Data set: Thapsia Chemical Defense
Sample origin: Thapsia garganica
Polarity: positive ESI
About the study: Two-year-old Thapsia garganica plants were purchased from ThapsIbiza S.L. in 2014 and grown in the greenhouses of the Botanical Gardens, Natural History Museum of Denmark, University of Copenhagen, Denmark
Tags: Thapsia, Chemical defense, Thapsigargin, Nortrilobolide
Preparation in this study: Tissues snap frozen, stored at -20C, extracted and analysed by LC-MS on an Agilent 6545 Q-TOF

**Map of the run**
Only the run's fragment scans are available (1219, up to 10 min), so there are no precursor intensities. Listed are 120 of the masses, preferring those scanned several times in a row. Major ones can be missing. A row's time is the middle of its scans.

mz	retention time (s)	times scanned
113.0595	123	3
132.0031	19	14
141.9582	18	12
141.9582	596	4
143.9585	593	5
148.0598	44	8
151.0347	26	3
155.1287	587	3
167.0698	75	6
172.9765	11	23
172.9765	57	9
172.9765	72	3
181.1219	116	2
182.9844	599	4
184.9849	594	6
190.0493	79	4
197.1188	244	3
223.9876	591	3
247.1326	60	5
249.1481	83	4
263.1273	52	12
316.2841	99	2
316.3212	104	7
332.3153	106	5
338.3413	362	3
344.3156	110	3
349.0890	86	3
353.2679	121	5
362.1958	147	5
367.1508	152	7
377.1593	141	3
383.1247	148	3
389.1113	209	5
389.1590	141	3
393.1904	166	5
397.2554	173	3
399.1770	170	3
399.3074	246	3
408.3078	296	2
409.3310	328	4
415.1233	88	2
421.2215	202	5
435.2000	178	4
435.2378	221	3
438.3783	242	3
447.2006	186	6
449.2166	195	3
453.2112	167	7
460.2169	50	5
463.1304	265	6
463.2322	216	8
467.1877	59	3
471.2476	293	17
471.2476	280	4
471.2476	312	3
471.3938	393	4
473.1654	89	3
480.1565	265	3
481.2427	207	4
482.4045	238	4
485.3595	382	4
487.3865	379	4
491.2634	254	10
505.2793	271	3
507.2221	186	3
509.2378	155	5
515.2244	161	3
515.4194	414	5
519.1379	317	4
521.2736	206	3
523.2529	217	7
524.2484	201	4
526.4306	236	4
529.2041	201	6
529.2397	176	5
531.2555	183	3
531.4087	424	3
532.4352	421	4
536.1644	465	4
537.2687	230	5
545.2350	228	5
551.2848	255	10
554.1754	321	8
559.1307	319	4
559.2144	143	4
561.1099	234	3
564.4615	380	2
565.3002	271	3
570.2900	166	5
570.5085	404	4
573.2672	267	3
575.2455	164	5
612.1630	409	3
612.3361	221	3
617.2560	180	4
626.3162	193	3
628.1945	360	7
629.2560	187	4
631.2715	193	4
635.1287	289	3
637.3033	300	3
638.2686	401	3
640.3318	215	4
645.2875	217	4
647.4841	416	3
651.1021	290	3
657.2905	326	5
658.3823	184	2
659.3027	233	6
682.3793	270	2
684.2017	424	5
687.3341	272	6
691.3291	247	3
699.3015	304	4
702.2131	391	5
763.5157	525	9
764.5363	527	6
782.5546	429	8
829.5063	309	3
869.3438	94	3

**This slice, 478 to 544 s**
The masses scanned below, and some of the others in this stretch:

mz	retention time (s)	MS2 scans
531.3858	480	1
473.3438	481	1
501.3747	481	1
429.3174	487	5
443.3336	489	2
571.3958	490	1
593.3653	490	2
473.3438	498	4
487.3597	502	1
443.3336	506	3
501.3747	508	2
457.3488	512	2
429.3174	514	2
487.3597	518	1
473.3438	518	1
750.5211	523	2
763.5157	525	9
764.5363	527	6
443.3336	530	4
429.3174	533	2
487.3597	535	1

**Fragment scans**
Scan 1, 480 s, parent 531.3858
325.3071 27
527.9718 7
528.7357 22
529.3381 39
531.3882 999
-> Tentative composition C27H56NaO8+. Another ion of the same compound would help confirm this.

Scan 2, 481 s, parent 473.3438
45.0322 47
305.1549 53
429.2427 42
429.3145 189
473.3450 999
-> Likely Hexaethylene glycol monododecyl ether, CCCCCCCCCCCCOCCOCCOCCOCCOCCOCCO or a close isomer (C24H50O7, [M+Na]+). Likely class: Organooxygen compounds.
Assigned peaks: 45.0322 C2H5O+; 305.1549 C12H26NaO7+; 429.3145 C22H46NaO6+; 473.3450 C24H50NaO7+ (precursor)

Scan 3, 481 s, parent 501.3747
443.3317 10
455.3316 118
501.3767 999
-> Tentatively 3,6,9,12,15,18-Hexaoxadotriacontan-1-ol, CCCCCCCCCCCCCCOCCOCCOCCOCCOCCOCCO or a related isomer (C26H54O7, [M+Na]+). This scan alone may not settle the call.
Assigned peaks: 443.3317 C23H48NaO6+; 455.3316 C24H48NaO6+; 501.3767 C26H54NaO7+ (precursor)

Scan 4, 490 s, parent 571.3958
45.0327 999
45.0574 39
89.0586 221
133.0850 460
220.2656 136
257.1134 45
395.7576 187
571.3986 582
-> Low-mass fragments fit 89.0586 C4H9O2+, 45.0327 C2H5O+. Often a marker: 89.0586 (polyethylene glycol unit); isomers are possible.

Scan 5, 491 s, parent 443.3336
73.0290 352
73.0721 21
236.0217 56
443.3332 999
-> Tentative composition C23H48NaO6+. This scan alone may not settle the call.
Assigned peaks: 73.0290 C3H5O2+; 443.3332 C23H48NaO6+ (precursor)
Structure candidates for C23H48O6 [M+Na]+, most likely first: 2-[2-[2-[2-(2-tridecoxyethoxy)ethoxy]ethoxy]ethoxy]ethanol, CCCCCCCCCCCCCOCCOCCOCCOCCOCCO (0.19); none of these (0.81)

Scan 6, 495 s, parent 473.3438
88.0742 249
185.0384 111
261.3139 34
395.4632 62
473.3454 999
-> Tentative composition C24H50NaO7+. This scan alone may not settle the call.

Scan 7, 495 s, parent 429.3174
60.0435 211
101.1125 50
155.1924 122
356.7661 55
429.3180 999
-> Tentative composition C22H46NaO6+. This scan alone may not settle the call.

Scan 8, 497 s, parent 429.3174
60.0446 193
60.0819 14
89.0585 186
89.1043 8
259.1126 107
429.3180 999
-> Tentative composition C22H46NaO6+. This scan alone may not settle the call.
Assigned peaks: 259.1126 C10H20NaO6+; 429.3180 C22H46NaO6+ (precursor)

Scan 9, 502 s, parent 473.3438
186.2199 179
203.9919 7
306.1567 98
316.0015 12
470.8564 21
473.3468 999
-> Tentative composition C24H50NaO7+. This scan alone may not settle the call.

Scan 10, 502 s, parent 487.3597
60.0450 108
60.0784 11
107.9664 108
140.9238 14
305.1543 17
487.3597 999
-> Tentative composition C25H52NaO7+. This scan alone may not settle the call.

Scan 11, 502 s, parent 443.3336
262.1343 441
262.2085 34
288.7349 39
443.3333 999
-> Tentative composition C23H48NaO6+. This scan alone may not settle the call.

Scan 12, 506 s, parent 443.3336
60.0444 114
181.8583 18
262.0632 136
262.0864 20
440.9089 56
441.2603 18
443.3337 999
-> Tentative composition C23H48NaO6+. This scan alone may not settle the call.

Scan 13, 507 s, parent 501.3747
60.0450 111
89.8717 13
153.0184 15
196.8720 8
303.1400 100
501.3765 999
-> Tentative composition C26H54NaO7+. This scan alone may not settle the call.

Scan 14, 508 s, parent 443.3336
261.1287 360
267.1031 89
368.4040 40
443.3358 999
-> Tentative composition C23H48NaO6+.
Assigned peaks: 261.1287 C10H22NaO6+; 443.3358 C23H48NaO6+ (precursor)
Structure candidates for C23H48O6 [M+Na]+, most likely first: 2-[2-[2-[2-(2-tridecoxyethoxy)ethoxy]ethoxy]ethoxy]ethanol, CCCCCCCCCCCCCOCCOCCOCCOCCOCCO (0.28); none of these (0.72)

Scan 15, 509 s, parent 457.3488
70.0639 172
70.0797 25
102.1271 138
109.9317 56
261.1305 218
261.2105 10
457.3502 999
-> Low-mass fragments fit 102.1271 C6H16N+, 70.0639 C4H8N+. Often a marker: 70.0639 (proline immonium); isomers are possible.

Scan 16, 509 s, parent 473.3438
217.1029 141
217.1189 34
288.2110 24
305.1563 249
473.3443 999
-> Tentatively Hexaethylene glycol monododecyl ether, CCCCCCCCCCCCOCCOCCOCCOCCOCCOCCO or a related isomer (C24H50O7, [M+Na]+). Likely class: Organooxygen compounds.
Assigned peaks: 217.1029 C8H18NaO5+; 305.1563 C12H26NaO7+; 473.3443 C24H50NaO7+ (precursor)

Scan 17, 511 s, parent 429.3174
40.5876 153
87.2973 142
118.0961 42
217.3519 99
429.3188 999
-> Tentative composition C22H46NaO6+. This scan alone may not settle the call.

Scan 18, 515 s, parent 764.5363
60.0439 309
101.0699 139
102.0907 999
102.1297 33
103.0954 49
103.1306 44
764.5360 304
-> Low-mass fragments fit 101.0699 C4H9N2O+, 60.0439 C2H6NO+.

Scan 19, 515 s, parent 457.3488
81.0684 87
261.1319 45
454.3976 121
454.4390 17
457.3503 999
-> Tentative composition C24H50NaO6+. This scan alone may not settle the call.

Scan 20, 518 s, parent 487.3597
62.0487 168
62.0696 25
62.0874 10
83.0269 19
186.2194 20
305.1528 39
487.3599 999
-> Tentative composition C25H52NaO7+. This scan alone may not settle the call.

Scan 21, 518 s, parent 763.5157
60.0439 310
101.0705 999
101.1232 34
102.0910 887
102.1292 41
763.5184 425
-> Low-mass fragments fit 101.0705 C4H9N2O+, 60.0439 C2H6NO+.

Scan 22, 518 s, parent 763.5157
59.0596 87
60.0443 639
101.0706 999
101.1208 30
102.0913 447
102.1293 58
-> Low-mass fragments fit 101.0706 C4H9N2O+, 60.0443 C2H6NO+, 59.0596 C2H7N2+.

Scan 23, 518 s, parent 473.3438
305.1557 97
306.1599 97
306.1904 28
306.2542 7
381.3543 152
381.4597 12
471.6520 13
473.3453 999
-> Tentative composition C24H50NaO7+. This scan alone may not settle the call.

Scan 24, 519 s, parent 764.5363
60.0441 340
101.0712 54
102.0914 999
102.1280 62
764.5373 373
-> Low-mass fragments fit 102.1280 C6H16N+, 101.0712 C4H9N2O+, 60.0441 C2H6NO+.

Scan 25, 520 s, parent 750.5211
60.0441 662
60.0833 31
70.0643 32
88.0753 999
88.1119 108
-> Low-mass fragments fit 88.1119 C5H14N+, 88.0753 C4H10NO+, 60.0441 C2H6NO+.

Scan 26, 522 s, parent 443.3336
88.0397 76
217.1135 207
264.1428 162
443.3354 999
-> Tentative composition C23H48NaO6+. This scan alone may not settle the call.

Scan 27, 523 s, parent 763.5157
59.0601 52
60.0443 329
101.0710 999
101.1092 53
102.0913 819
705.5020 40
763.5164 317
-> Low-mass fragments fit 101.0710 C4H9N2O+, 60.0443 C2H6NO+, 59.0601 C2H7N2+.

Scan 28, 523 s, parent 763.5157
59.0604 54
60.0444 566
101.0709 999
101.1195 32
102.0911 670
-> Low-mass fragments fit 101.0709 C4H9N2O+, 60.0444 C2H6NO+, 59.0604 C2H7N2+.

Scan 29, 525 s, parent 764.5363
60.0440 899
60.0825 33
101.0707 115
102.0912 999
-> Low-mass fragments fit 101.0707 C4H9N2O+, 60.0440 C2H6NO+.

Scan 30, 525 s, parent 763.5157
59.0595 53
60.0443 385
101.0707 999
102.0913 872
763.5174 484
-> Low-mass fragments fit 101.0707 C4H9N2O+, 60.0443 C2H6NO+, 59.0595 C2H7N2+.

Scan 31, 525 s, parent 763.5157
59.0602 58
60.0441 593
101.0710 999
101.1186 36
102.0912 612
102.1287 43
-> Low-mass fragments fit 101.0710 C4H9N2O+, 60.0441 C2H6NO+, 59.0602 C2H7N2+.

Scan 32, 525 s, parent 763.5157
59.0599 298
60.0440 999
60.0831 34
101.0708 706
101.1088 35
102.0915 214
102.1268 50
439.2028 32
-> Low-mass fragments fit 102.1268 C6H16N+, 101.0708 C4H9N2O+, 60.0440 C2H6NO+, 59.0599 C2H7N2+.

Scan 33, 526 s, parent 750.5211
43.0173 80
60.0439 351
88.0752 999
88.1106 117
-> Low-mass fragments fit 88.0752 C4H10NO+, 60.0439 C2H6NO+, 43.0173 C2H3O+.

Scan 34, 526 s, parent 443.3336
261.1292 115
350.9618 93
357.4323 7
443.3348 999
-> Tentative composition C23H48NaO6+.
Assigned peaks: 261.1292 C10H22NaO6+; 443.3348 C23H48NaO6+ (precursor)
Structure candidates for C23H48O6 [M+Na]+, most likely first: 2-[2-[2-[2-(2-tridecoxyethoxy)ethoxy]ethoxy]ethoxy]ethanol, CCCCCCCCCCCCCOCCOCCOCCOCCOCCO (0.28); none of these (0.72)

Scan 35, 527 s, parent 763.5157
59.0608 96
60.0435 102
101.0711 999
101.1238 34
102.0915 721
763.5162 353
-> Low-mass fragments fit 101.0711 C4H9N2O+, 60.0435 C2H6NO+, 59.0608 C2H7N2+.

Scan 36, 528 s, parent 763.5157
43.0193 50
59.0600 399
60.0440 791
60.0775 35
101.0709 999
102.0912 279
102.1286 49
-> Low-mass fragments fit 101.0709 C4H9N2O+, 60.0440 C2H6NO+, 59.0600 C2H7N2+.

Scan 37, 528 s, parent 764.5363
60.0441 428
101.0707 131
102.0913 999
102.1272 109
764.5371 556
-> Low-mass fragments fit 102.1272 C6H16N+, 101.0707 C4H9N2O+, 60.0441 C2H6NO+.

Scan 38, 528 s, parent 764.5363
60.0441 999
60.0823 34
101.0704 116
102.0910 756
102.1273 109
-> Low-mass fragments fit 102.1273 C6H16N+, 101.0704 C4H9N2O+, 60.0441 C2H6NO+.

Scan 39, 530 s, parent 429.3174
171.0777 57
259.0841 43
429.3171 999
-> Tentative composition C22H46NaO6+. This scan alone may not settle the call.

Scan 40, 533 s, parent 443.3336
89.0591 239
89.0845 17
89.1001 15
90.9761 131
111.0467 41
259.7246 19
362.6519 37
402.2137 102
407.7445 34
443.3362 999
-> Tentative composition C23H48NaO6+. This scan alone may not settle the call.

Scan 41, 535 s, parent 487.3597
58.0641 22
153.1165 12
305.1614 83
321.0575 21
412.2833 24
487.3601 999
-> Tentative composition C25H52NaO7+. This scan alone may not settle the call.

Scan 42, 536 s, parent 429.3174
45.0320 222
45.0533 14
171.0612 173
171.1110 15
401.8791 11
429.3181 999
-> Tentative composition C22H46NaO6+. This scan alone may not settle the call.

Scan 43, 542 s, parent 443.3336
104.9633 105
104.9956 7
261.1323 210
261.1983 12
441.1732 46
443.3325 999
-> Ion formula C23H48NaO6+; adduct and structure open. This scan alone may not settle the call.

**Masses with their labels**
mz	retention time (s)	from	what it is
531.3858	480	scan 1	tentatively C27H56NaO8+
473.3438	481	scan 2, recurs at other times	likely Hexaethylene glycol monododecyl ether or an isomer, C24H50O7 [M+Na]+, usually a lab contaminant (perhaps background, or a peak's tail)
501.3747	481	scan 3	tentatively 3,6,9,12,15,18-Hexaoxadotriacontan-1-ol or an isomer, C26H54O7 [M+Na]+, usually a lab contaminant
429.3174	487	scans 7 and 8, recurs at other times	tentatively C22H46NaO6+ (perhaps background, or a peak's tail)
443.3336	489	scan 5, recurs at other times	tentatively C23H48NaO6+ (perhaps background, or a peak's tail)
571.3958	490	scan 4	no label
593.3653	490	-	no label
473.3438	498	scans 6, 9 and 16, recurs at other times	tentatively Hexaethylene glycol monododecyl ether or an isomer, C24H50O7 [M+Na]+, usually a lab contaminant (perhaps background, or a peak's tail)
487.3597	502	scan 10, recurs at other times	tentatively C25H52NaO7+ (perhaps background, or a peak's tail)
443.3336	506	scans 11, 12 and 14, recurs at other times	tentatively C23H48NaO6+ (perhaps background, or a peak's tail)
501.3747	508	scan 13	tentatively C26H54NaO7+
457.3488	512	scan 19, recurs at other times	tentatively C24H50NaO6+ (perhaps background, or a peak's tail)
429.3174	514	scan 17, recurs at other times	tentatively C22H46NaO6+ (perhaps background, or a peak's tail)
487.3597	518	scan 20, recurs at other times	tentatively C25H52NaO7+ (perhaps background, or a peak's tail)
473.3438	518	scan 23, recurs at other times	tentatively C24H50NaO7+ (perhaps background, or a peak's tail)
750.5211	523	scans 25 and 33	no label
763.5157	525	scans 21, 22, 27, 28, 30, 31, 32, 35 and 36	no label
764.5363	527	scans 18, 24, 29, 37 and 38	no label
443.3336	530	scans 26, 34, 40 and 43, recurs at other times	tentatively C23H48NaO6+ (perhaps background, or a peak's tail)
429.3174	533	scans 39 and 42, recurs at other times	tentatively C22H46NaO6+ (perhaps background, or a peak's tail)
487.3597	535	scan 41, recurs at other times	tentatively C25H52NaO7+ (perhaps background, or a peak's tail)